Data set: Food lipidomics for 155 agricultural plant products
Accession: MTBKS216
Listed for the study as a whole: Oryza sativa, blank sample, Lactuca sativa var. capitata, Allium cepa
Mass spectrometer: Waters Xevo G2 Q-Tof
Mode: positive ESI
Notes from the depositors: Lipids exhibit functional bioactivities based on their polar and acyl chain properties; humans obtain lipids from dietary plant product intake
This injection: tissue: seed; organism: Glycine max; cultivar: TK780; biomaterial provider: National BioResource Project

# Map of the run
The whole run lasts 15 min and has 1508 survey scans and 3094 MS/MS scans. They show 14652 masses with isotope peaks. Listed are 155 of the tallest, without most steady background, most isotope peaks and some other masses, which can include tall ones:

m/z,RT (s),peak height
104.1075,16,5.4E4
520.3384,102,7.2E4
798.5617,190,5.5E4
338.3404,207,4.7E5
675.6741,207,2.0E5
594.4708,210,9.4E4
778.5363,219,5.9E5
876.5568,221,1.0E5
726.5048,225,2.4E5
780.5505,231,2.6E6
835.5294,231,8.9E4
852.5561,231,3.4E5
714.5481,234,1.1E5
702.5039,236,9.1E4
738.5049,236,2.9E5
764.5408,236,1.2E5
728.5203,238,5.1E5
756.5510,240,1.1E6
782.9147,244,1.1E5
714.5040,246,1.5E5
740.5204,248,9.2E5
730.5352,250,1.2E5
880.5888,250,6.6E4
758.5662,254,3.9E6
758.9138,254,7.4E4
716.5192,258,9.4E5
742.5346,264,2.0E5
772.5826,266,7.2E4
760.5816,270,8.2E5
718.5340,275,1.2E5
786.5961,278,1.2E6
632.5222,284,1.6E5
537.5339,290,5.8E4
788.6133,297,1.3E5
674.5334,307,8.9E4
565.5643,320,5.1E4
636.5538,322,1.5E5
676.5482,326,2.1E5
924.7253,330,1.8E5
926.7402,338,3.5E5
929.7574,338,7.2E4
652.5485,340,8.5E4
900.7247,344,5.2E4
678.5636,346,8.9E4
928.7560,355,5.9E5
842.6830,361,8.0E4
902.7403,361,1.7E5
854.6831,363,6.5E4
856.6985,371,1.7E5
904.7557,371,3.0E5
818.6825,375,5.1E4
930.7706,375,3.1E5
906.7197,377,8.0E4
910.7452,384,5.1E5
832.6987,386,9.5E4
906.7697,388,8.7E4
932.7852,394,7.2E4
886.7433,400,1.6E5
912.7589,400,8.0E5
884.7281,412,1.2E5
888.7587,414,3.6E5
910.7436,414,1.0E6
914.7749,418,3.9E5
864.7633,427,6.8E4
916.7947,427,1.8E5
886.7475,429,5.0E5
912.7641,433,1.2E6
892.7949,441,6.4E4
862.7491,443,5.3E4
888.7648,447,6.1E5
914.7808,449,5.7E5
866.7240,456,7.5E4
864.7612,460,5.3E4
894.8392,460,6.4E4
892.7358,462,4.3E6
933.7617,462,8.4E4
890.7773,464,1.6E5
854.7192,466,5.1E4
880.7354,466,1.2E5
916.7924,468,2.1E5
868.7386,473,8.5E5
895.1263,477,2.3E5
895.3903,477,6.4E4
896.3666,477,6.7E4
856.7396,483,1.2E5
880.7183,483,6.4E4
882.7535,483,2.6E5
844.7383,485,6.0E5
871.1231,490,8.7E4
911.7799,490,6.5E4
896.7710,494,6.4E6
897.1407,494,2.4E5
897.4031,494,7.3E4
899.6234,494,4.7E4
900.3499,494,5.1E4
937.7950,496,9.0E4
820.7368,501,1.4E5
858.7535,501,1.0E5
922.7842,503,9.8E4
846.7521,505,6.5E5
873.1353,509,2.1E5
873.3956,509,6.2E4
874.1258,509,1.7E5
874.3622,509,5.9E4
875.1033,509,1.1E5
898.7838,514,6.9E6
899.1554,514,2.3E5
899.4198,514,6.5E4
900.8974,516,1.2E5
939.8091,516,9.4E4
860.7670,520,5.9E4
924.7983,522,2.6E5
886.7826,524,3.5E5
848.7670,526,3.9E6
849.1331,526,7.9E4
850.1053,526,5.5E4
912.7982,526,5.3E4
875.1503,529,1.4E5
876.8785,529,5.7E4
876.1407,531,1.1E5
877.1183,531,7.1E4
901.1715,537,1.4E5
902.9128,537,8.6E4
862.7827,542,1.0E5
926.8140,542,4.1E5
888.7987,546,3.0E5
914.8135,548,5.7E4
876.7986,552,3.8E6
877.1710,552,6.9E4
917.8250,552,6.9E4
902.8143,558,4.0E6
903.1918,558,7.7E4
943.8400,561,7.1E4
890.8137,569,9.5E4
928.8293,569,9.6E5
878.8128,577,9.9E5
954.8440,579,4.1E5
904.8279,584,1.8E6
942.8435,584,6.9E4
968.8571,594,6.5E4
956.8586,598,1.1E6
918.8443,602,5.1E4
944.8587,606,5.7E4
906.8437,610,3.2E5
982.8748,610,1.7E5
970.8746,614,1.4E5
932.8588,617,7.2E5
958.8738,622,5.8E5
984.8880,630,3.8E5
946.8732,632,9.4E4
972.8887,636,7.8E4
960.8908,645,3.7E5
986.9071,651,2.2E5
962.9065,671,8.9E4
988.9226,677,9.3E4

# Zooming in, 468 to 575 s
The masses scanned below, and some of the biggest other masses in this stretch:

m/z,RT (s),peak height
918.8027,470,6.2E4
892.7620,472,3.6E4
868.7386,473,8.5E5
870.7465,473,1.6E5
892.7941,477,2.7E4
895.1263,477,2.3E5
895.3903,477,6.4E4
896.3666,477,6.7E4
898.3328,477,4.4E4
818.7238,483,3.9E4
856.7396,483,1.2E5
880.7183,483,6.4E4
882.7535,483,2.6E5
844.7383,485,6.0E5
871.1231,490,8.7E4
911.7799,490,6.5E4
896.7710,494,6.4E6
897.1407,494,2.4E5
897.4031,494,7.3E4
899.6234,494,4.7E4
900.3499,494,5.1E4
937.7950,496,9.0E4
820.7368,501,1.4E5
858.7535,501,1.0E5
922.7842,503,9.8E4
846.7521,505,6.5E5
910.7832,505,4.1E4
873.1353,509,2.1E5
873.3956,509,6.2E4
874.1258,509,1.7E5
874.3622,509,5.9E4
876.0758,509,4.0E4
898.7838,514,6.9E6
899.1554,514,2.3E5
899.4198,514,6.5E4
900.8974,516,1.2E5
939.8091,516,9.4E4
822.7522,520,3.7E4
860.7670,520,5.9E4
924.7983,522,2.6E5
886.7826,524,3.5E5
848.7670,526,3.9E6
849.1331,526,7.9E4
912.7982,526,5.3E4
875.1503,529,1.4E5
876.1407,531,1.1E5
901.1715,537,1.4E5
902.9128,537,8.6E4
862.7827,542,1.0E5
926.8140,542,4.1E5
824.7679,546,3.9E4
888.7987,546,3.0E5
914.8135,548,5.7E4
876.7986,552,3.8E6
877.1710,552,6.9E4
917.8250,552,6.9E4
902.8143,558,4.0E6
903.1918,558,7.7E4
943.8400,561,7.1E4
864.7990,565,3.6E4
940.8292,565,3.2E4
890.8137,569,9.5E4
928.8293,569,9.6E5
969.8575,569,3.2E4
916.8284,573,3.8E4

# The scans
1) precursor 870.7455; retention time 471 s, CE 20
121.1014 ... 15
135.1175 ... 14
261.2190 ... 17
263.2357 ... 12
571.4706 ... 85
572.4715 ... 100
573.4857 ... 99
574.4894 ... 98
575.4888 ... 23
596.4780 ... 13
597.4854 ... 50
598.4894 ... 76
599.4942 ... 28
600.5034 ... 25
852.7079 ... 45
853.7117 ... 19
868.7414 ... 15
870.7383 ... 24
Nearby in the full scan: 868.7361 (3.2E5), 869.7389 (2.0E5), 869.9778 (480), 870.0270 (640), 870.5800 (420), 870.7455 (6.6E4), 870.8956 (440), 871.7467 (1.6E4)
Tentative composition C55H98NO6+. (p = 0.89) Class: Glycerolipids. What was isolated is the M+2 isotope of that ion.

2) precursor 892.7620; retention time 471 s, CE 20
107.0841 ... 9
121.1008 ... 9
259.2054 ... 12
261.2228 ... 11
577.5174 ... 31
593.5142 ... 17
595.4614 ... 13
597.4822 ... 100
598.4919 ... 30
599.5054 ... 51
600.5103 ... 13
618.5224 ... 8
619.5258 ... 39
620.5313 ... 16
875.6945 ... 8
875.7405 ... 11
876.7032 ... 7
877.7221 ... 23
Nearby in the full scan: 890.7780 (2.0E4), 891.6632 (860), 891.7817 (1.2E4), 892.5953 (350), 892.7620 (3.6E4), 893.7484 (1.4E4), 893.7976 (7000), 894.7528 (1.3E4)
Mass differences fit NH3 to 875.7405. Low-mass fragments fit 121.1008 C9H13+.

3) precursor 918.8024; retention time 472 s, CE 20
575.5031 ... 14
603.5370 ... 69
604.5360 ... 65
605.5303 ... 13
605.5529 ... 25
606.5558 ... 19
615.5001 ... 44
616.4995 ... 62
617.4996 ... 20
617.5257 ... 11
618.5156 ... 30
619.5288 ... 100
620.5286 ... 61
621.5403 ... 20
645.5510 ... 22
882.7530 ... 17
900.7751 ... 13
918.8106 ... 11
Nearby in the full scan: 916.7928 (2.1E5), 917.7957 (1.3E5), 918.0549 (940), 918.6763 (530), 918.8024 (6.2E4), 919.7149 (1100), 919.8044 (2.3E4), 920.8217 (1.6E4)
Tentative composition C57H106NO7+. (p = 0.89) Class: Glycerolipids. What was isolated is the M+2 isotope of that ion.

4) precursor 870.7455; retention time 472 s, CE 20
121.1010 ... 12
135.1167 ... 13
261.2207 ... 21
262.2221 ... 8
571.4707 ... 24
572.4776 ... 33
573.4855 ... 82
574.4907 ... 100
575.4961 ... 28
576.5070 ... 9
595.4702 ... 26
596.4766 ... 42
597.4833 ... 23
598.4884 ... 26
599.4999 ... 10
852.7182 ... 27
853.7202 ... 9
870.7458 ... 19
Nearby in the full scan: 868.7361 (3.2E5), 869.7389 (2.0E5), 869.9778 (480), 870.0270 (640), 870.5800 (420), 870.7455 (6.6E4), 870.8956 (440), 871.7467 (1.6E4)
Composition C55H98NO6+; not identified further. (p = 0.97) Class: Glycerolipids. What was isolated is the M+2 isotope of that ion.

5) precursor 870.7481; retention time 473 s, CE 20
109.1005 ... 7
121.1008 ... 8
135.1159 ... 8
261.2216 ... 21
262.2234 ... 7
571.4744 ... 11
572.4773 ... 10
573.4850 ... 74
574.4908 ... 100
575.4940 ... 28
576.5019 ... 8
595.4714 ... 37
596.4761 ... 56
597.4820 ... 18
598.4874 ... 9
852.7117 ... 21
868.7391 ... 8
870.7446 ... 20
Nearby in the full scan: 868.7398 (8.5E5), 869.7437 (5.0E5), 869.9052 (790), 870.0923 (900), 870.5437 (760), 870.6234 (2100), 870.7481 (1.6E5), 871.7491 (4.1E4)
Tentative composition C55H98NO6+. What was isolated is the M+2 isotope of that ion.

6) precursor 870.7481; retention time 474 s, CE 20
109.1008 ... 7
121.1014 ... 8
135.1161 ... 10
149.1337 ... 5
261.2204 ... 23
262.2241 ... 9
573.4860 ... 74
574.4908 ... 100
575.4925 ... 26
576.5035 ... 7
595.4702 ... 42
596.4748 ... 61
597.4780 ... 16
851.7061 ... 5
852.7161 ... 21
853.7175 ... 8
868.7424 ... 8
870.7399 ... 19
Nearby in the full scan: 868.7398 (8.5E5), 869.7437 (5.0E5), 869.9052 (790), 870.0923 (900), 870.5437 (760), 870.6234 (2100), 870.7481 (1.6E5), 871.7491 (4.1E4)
Composition C55H98NO6+; not identified further. What was isolated is the M+2 isotope of that ion.

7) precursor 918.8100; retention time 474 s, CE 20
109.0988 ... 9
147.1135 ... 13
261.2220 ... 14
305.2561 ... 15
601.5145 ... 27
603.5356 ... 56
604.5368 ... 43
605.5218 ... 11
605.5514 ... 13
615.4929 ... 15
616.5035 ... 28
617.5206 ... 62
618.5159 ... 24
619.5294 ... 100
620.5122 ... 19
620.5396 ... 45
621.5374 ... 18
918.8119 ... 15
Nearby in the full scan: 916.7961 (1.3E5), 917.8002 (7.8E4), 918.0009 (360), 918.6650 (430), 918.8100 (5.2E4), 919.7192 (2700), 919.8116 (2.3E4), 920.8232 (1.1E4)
Tentative composition C57H108NO7+. (p = 0.87). Class: Glycerolipids.
Peak assignments:
- m/z 261.2220 C18H29O+
- m/z 603.5356 C39H71O4+
- m/z 605.5514 C39H73O4+
- m/z 616.5035 C39H68O5+•
- m/z 619.5294 C39H71O5+
- m/z 620.5396 C39H72O5+•
- m/z 918.8119 C57H108NO7+ (precursor)

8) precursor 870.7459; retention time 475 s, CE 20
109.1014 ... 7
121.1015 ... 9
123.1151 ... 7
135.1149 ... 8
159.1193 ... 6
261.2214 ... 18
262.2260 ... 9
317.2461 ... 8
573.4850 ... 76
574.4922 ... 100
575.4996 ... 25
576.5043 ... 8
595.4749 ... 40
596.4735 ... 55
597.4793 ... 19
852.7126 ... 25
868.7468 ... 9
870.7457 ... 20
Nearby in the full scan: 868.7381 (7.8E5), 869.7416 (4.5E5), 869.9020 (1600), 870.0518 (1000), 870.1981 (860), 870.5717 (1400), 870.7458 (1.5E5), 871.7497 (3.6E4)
Composition C55H98NO6+; not identified further. (p = 0.97) Class: Glycerolipids. What was isolated is the M+2 isotope of that ion.

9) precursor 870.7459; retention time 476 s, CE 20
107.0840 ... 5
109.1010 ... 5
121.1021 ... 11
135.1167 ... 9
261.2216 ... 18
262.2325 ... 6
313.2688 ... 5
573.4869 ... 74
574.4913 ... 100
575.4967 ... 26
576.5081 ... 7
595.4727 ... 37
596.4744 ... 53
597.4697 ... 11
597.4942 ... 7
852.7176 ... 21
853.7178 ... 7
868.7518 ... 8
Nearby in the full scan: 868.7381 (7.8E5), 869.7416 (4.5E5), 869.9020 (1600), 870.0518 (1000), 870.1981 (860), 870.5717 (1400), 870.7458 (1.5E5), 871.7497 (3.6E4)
Composition C55H98NO6+; not identified further. What was isolated is the M+2 isotope of that ion.

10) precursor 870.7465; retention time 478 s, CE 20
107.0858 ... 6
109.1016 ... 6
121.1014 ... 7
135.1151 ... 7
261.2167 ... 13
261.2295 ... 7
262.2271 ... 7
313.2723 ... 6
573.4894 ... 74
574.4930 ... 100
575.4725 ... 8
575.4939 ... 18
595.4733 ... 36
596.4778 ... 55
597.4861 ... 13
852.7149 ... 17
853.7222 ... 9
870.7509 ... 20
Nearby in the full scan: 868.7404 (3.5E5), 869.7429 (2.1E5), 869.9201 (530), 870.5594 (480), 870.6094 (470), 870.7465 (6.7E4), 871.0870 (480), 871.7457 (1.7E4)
Tentative composition C55H98NO6+.

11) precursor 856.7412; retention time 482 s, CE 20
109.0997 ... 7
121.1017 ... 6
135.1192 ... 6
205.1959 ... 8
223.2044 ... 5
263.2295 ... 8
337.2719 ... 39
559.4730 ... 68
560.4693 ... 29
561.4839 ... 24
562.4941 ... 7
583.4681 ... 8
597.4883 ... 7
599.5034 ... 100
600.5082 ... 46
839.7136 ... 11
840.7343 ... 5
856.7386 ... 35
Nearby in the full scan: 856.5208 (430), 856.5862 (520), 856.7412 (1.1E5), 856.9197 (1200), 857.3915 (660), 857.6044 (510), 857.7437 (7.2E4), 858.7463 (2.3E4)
Composition C54H98NO6+; not identified further. (p = 0.98). Class: Glycerolipids.
Peak assignments:
- m/z 121.1017 C9H13+
- m/z 205.1959 C15H25+
- m/z 223.2044 C15H27O+
- m/z 337.2719 C21H37O3+
- m/z 559.4730 C36H63O4+
- m/z 560.4693 C35H62NO4+
- m/z 597.4883 C39H65O4+
- m/z 599.5034 C39H67O4+
- m/z 839.7136 C54H95O6+ (loss of NH3)
- m/z 856.7386 C54H98NO6+ (precursor)

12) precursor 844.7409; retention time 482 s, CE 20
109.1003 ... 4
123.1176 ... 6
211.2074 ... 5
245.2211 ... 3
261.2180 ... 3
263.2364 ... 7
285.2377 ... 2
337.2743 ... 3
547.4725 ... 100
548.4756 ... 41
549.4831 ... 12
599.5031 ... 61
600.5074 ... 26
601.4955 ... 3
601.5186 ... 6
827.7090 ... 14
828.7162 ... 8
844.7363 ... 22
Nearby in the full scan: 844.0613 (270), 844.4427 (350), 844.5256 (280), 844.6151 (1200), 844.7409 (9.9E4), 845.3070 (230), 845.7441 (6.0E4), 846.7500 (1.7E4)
C53H98NO6+; most likely C53H94O6 as [M+NH4]+. No structure assigned. (p = 0.97). Class: Glycerolipids.
Peak assignments:
- m/z 109.1003 C8H13+
- m/z 123.1176 C9H15+
- m/z 263.2364 C18H31O+
- m/z 547.4725 C35H63O4+
- m/z 599.5031 C39H67O4+
- m/z 601.5186 C39H69O4+
- m/z 827.7090 C53H95O6+ (loss of NH3)
- m/z 844.7363 C53H98NO6+ (precursor)

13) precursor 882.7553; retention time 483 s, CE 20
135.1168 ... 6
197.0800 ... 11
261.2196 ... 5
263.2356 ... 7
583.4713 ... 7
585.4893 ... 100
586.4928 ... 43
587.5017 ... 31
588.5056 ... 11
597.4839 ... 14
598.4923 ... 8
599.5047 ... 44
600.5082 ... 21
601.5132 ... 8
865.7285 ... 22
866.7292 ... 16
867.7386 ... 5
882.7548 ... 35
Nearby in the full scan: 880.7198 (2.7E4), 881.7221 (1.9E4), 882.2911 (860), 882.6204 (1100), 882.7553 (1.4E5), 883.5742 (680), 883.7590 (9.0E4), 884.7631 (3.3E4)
Lipid: TG 53:6 (C56H96O6, [M+NH4]+).
Peak assignments:
- m/z 135.1168 C10H15+
- m/z 197.0800 C10H13O4+
- m/z 263.2356 C18H31O+
- m/z 583.4713 C38H63O4+
- m/z 585.4893 C38H65O4+
- m/z 587.5017 C38H67O4+
- m/z 597.4839 C39H65O4+
- m/z 599.5047 C39H67O4+
- m/z 865.7285 C56H97O6+ (loss of NH3)
- m/z 882.7548 C56H100NO6+ (precursor)

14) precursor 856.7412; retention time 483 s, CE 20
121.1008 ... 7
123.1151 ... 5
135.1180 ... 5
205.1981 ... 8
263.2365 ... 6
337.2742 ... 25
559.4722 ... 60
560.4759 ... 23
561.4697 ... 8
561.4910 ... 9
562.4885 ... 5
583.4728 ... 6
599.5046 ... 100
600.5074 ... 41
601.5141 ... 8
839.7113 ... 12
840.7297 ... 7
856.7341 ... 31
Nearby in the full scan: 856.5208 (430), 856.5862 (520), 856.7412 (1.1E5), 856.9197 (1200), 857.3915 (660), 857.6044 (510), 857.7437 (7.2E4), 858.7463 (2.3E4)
Tentative composition C54H98NO6+.
Peak assignments:
- m/z 121.1008 C9H13+
- m/z 263.2365 C18H31O+
- m/z 337.2742 C21H37O3+
- m/z 559.4722 C36H63O4+
- m/z 561.4910 C36H65O4+
- m/z 583.4728 C38H63O4+
- m/z 599.5046 C39H67O4+
- m/z 839.7113 C54H95O6+ (loss of NH3)
- m/z 856.7341 C54H98NO6+ (precursor)

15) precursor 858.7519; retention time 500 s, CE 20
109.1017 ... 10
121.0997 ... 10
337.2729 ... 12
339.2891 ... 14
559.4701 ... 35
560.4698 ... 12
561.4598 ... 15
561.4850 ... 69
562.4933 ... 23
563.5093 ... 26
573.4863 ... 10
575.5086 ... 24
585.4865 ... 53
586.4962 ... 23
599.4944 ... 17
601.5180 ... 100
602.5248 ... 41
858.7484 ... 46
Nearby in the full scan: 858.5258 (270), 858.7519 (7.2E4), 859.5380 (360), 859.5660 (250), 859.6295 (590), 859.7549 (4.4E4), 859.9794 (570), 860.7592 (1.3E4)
Composition C54H100NO6+; not identified further. (p = 0.99). Class: Glycerolipids.
Peak assignments:
- m/z 109.1017 C8H13+
- m/z 337.2729 C21H37O3+
- m/z 339.2891 C21H39O3+
- m/z 559.4701 C36H63O4+
- m/z 560.4698 C35H62NO4+
- m/z 561.4850 C36H65O4+
- m/z 562.4933 C36H66O4+•
- m/z 573.4863 C37H65O4+
- m/z 585.4865 C38H65O4+
- m/z 586.4962 C38H66O4+•
- m/z 599.4944 C38H65NO4+•
- m/z 601.5180 C39H69O4+
- m/z 602.5248 C39H70O4+•
- m/z 858.7484 C54H100NO6+ (precursor)

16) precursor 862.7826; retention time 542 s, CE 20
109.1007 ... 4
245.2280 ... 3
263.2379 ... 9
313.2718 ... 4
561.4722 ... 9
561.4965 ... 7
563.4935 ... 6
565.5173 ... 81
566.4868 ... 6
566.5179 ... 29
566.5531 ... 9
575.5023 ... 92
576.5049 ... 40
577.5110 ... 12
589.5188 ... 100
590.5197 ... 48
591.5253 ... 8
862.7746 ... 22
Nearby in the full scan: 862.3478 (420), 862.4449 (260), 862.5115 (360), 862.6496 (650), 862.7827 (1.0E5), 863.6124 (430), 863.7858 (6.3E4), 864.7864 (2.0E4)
Composition C54H104NO6+; not identified further. (p = 0.99). Class: Glycerolipids.
Peak assignments:
- m/z 109.1007 C8H13+
- m/z 263.2379 C18H31O+
- m/z 565.5173 C36H69O4+
- m/z 566.5531 C36H72NO3+
- m/z 575.5023 C37H67O4+
- m/z 589.5188 C38H69O4+

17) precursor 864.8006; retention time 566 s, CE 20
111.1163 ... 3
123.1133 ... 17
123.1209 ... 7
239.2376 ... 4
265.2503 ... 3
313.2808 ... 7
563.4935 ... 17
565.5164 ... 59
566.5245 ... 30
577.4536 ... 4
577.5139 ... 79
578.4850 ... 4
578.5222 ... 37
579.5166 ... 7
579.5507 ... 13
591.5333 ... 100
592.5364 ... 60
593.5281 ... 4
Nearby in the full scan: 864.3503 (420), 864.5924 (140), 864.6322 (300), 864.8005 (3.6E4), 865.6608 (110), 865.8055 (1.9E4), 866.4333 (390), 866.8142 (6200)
triacylglycerol; TG 51:1; C54H102O6; [M+NH4]+.
Peak assignments:
- m/z 563.4935 C35H65NO4+•
- m/z 565.5164 C36H69O4+
- m/z 591.5333 C38H71O4+

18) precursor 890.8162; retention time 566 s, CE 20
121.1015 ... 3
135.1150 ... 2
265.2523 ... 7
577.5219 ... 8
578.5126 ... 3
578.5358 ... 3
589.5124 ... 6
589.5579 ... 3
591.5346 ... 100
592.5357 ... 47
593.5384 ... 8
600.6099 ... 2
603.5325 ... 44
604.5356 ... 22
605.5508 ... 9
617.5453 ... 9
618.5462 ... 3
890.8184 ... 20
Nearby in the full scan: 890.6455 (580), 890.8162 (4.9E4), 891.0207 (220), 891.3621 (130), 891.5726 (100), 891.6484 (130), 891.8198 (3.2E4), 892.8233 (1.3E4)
Level 3: TG 53:2 | C56H104O6 | [M+NH4]+. Only the total of carbons and double bonds is known.
Peak assignments:
- m/z 265.2523 C18H33O+
- m/z 577.5219 C37H69O4+
- m/z 591.5346 C38H71O4+
- m/z 603.5325 C39H71O4+
- m/z 605.5508 C39H73O4+
- m/z 890.8184 C56H108NO6+ (precursor)

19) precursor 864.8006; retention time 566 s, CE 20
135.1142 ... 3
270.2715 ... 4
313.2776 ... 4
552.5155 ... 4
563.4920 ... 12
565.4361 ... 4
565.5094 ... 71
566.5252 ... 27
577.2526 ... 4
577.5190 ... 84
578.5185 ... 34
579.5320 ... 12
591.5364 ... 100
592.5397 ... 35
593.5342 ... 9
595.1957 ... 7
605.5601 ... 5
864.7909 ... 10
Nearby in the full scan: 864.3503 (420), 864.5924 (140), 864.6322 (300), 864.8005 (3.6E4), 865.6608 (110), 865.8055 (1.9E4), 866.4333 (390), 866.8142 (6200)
Composition C54H106NO6+; not identified further. (p = 0.99). Class: Glycerolipids.
Peak assignments:
- m/z 563.4920 C35H65NO4+•
- m/z 577.5190 C37H69O4+
- m/z 579.5320 C37H71O4+
- m/z 591.5364 C38H71O4+

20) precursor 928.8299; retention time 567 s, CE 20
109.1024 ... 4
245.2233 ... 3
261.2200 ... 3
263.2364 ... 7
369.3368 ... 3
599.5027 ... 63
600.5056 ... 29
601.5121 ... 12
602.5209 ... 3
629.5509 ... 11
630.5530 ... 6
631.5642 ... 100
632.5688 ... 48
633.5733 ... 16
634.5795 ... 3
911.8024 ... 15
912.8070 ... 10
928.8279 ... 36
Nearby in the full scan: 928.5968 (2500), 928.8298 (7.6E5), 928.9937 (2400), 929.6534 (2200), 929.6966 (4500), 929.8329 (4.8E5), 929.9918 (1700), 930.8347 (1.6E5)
Lipid: TG 56:4 (C59H106O6, [M+NH4]+).
Peak assignments:
- m/z 263.2364 C18H31O+
- m/z 599.5027 C39H67O4+
- m/z 629.5509 C41H73O4+
- m/z 631.5642 C41H75O4+
- m/z 911.8024 C59H107O6+ (loss of NH3)
- m/z 912.8070 C58H106NO6+ (loss of CH4)
- m/z 928.8279 C59H110NO6+ (precursor)

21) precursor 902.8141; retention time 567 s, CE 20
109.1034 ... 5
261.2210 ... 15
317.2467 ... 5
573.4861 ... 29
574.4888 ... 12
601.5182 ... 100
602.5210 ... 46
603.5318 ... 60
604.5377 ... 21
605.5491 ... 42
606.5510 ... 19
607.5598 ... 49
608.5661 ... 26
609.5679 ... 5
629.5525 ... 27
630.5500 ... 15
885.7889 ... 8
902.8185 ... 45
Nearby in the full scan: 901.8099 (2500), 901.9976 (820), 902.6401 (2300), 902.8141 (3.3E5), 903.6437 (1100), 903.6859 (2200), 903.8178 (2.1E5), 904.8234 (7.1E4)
Level 3: TG 54:3 | C57H104O6 | [M+NH4]+.
Peak assignments:
- m/z 261.2210 C18H29O+
- m/z 317.2467 C21H33O2+
- m/z 573.4861 C37H65O4+
- m/z 601.5182 C39H69O4+
- m/z 603.5318 C39H71O4+
- m/z 605.5491 C39H73O4+
- m/z 629.5525 C41H73O4+
- m/z 885.7889 C57H105O6+ (loss of NH3)
- m/z 902.8185 C57H108NO6+ (precursor)

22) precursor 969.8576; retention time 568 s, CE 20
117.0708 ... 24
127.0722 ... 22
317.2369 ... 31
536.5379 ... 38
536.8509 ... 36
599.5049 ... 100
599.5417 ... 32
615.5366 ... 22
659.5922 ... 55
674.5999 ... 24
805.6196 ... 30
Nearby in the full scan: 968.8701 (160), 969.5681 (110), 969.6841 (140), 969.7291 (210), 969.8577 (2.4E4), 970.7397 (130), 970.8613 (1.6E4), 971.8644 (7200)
Composition C61H113N2O6+; not identified further. Another ion of the same compound would help confirm this. (p = 0.97).
Peak assignments:
- m/z 117.0708 C9H9+
- m/z 317.2369 C20H31NO2+•
- m/z 536.5379 C35H70NO2+
- m/z 599.5049 C39H67O4+
- m/z 599.5417 C40H71O3+
- m/z 615.5366 C40H71O4+
- m/z 659.5922 C38H79N2O6+
- m/z 674.5999 C42H78N2O4+•

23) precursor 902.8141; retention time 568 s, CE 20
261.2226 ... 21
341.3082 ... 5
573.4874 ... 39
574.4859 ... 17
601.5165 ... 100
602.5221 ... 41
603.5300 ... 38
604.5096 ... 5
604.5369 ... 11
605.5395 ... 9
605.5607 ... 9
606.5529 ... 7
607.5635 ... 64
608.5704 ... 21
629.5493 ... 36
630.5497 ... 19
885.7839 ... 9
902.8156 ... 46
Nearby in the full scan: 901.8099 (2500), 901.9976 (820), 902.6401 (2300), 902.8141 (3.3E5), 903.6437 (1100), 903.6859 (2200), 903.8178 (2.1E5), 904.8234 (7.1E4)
Level 3: TG 54:3 | C57H104O6 | [M+NH4]+. Sum composition; the individual chains are not resolved.
Peak assignments:
- m/z 261.2226 C18H29O+
- m/z 573.4874 C37H65O4+
- m/z 574.4859 C36H64NO4+
- m/z 601.5165 C39H69O4+
- m/z 607.5635 C39H75O4+
- m/z 629.5493 C41H73O4+
- m/z 630.5497 C40H72NO4+
- m/z 902.8156 C57H108NO6+ (precursor)

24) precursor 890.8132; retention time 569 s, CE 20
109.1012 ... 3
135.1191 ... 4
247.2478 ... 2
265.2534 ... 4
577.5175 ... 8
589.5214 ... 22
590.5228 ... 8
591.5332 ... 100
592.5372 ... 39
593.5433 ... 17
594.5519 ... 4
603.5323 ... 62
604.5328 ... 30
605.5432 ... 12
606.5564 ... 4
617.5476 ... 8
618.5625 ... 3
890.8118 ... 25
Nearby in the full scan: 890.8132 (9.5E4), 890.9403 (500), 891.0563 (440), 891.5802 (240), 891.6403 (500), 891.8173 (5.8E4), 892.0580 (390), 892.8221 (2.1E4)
Composition C56H108NO6+; not identified further. (p = 0.99). Class: Glycerolipids.
Peak assignments:
- m/z 265.2534 C18H33O+
- m/z 577.5175 C37H69O4+
- m/z 589.5214 C38H69O4+
- m/z 591.5332 C38H71O4+
- m/z 603.5323 C39H71O4+
- m/z 617.5476 C40H73O4+
- m/z 890.8118 C56H108NO6+ (precursor)

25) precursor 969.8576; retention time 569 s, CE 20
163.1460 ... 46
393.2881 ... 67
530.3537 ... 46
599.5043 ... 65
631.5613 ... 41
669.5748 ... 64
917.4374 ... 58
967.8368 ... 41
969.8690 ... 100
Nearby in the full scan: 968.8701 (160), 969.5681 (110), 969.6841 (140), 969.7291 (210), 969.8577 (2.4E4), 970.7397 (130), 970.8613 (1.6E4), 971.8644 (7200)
Composition C61H113N2O6+; not identified further. Another ion of the same compound would help confirm this. (p = 0.94).
Peak assignments:
- m/z 599.5043 C39H67O4+
- m/z 631.5613 C36H75N2O6+
- m/z 669.5748 C39H77N2O6+
- m/z 969.8690 C61H113N2O6+ (precursor)

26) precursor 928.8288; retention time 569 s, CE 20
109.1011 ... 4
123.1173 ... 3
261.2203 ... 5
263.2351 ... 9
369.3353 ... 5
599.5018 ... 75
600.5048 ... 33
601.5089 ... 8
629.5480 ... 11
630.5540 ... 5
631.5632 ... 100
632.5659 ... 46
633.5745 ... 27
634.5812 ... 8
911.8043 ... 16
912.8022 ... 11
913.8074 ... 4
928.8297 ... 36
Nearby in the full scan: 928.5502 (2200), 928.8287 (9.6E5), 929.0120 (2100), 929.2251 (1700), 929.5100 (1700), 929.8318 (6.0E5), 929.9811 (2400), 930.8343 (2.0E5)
[M+NH4]+ of TG 56:4, C59H106O6 (rule-based lipid annotation).
Peak assignments:
- m/z 261.2203 C18H29O+
- m/z 369.3353 C23H45O3+
- m/z 599.5018 C39H67O4+
- m/z 629.5480 C41H73O4+
- m/z 631.5632 C41H75O4+
- m/z 911.8043 C59H107O6+ (loss of NH3)
- m/z 912.8022 C58H106NO6+ (loss of CH4)
- m/z 928.8297 C59H110NO6+ (precursor)

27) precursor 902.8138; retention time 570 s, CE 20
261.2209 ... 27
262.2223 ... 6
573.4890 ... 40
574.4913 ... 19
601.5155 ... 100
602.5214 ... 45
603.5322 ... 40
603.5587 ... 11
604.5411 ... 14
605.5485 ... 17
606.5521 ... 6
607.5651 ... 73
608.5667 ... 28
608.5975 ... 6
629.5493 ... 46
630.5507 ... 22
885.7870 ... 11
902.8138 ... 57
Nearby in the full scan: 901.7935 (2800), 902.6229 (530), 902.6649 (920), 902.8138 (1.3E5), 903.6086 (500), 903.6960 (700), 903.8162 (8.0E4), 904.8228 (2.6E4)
triacylglycerol; TG 54:3; C57H104O6; [M+NH4]+.
Peak assignments:
- m/z 261.2209 C18H29O+
- m/z 573.4890 C37H65O4+
- m/z 601.5155 C39H69O4+
- m/z 603.5322 C39H71O4+
- m/z 604.5411 C39H72O4+•
- m/z 605.5485 C39H73O4+
- m/z 607.5651 C39H75O4+
- m/z 608.5975 C39H78NO3+
- m/z 629.5493 C41H73O4+
- m/z 885.7870 C57H105O6+ (loss of NH3)
- m/z 902.8138 C57H108NO6+ (precursor)

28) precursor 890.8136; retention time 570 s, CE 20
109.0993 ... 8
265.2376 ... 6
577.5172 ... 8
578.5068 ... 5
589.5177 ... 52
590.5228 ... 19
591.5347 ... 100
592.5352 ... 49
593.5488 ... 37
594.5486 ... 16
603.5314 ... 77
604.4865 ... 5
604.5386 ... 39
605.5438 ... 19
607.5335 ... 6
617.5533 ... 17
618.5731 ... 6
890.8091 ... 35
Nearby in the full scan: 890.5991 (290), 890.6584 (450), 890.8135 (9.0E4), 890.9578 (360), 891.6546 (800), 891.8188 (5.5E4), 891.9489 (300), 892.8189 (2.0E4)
[M+NH4]+ of TG 53:2, C56H104O6 (rule-based lipid annotation). Sum composition; the individual chains are not resolved.
Peak assignments:
- m/z 577.5172 C37H69O4+
- m/z 589.5177 C38H69O4+
- m/z 591.5347 C38H71O4+
- m/z 593.5488 C38H73O4+
- m/z 594.5486 C37H72NO4+
- m/z 603.5314 C39H71O4+
- m/z 607.5335 C38H71O5+
- m/z 617.5533 C40H73O4+
- m/z 890.8091 C56H108NO6+ (precursor)

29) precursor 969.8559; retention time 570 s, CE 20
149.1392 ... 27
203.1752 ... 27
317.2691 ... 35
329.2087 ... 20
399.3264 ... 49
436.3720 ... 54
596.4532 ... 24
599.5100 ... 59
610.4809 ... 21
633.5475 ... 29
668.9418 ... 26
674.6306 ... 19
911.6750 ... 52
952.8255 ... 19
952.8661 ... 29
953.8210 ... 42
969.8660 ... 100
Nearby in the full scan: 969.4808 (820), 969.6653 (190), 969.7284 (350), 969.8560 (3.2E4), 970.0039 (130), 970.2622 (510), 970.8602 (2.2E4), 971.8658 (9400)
Composition C61H113N2O6+; not identified further. Another ion of the same compound would help confirm this. (p = 0.97).
Peak assignments:
- m/z 203.1752 C10H23N2O2+
- m/z 317.2691 C18H37O4+
- m/z 329.2087 C16H29N2O5+
- m/z 399.3264 C27H43O2+
- m/z 436.3720 C31H48O+•
- m/z 633.5475 C40H73O5+
- m/z 674.6306 C40H84NO6+
- m/z 969.8660 C61H113N2O6+ (precursor)

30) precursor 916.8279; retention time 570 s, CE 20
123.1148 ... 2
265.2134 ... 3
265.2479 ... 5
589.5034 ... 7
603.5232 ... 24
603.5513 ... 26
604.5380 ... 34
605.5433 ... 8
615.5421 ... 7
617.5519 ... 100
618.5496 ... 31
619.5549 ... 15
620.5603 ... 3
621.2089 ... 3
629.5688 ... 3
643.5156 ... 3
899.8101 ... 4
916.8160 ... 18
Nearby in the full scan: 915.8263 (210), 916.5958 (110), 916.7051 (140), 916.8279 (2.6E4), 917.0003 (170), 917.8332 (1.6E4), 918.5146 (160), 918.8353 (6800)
Composition C58H110NO6+; not identified further. (p = 0.99). Class: Glycerolipids.
Peak assignments:
- m/z 603.5232 C38H69NO4+•
- m/z 617.5519 C40H73O4+
- m/z 618.5496 C39H72NO4+
- m/z 899.8101 C58H107O6+ (loss of NH3)

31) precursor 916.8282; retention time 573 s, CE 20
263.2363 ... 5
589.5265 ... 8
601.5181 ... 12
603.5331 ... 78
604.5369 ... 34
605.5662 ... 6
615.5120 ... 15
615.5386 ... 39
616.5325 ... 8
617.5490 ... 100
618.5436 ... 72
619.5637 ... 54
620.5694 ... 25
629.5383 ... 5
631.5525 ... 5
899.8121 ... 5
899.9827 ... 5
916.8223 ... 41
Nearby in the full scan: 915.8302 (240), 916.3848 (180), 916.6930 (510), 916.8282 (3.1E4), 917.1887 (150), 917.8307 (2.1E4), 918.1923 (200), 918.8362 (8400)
Composition C58H110NO6+; not identified further. (p = 0.99). Class: Glycerolipids.
Peak assignments:
- m/z 263.2363 C18H31O+
- m/z 601.5181 C39H69O4+
- m/z 603.5331 C39H71O4+
- m/z 615.5386 C40H71O4+
- m/z 616.5325 C39H70NO4+
- m/z 617.5490 C40H73O4+
- m/z 618.5436 C39H72NO4+
- m/z 619.5637 C40H75O4+
- m/z 899.8121 C58H107O6+ (loss of NH3)
- m/z 916.8223 C58H110NO6+ (precursor)

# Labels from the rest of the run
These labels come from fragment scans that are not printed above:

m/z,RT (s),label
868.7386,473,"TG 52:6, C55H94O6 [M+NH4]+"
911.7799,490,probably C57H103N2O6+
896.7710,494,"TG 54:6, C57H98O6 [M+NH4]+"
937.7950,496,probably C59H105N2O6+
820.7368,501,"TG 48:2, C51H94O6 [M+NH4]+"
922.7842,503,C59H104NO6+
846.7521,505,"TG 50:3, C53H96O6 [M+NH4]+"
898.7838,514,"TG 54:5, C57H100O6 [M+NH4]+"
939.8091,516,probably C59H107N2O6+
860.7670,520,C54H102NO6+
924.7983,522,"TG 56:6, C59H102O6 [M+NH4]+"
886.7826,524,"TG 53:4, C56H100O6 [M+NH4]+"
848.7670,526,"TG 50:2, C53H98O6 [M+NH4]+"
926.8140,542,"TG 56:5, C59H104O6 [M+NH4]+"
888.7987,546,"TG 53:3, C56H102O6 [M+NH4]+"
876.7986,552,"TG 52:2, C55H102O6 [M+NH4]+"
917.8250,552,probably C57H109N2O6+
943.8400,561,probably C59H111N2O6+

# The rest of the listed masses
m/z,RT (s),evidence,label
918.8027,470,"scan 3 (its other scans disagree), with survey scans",probably an isotope peak of 916.7924
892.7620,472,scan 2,unknown
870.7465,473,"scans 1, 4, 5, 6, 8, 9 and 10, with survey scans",probably an isotope peak of 868.7386
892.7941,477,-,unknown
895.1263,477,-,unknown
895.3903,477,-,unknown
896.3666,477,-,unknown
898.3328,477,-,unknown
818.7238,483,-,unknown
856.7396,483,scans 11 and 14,C54H98NO6+
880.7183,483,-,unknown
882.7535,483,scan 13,"TG 53:6, C56H96O6 [M+NH4]+"
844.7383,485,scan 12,probably C53H94O6 [M+NH4]+
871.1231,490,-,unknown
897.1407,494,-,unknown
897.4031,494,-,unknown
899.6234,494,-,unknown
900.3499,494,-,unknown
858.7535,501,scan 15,C54H100NO6+
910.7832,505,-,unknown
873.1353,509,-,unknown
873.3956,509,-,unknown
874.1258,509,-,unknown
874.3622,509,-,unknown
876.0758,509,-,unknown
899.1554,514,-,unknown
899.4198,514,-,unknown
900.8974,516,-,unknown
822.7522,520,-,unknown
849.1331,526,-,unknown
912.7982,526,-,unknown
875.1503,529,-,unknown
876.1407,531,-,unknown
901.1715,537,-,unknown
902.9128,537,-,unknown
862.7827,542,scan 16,C54H104NO6+
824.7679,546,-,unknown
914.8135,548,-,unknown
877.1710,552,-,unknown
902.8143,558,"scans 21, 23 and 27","TG 54:3, C57H104O6 [M+NH4]+"
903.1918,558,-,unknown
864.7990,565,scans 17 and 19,"TG 51:1, C54H102O6 [M+NH4]+"
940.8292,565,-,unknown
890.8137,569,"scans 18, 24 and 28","TG 53:2, C56H104O6 [M+NH4]+"
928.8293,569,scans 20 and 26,"TG 56:4, C59H106O6 [M+NH4]+"
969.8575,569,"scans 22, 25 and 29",probably C61H113N2O6+
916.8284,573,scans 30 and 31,C58H110NO6+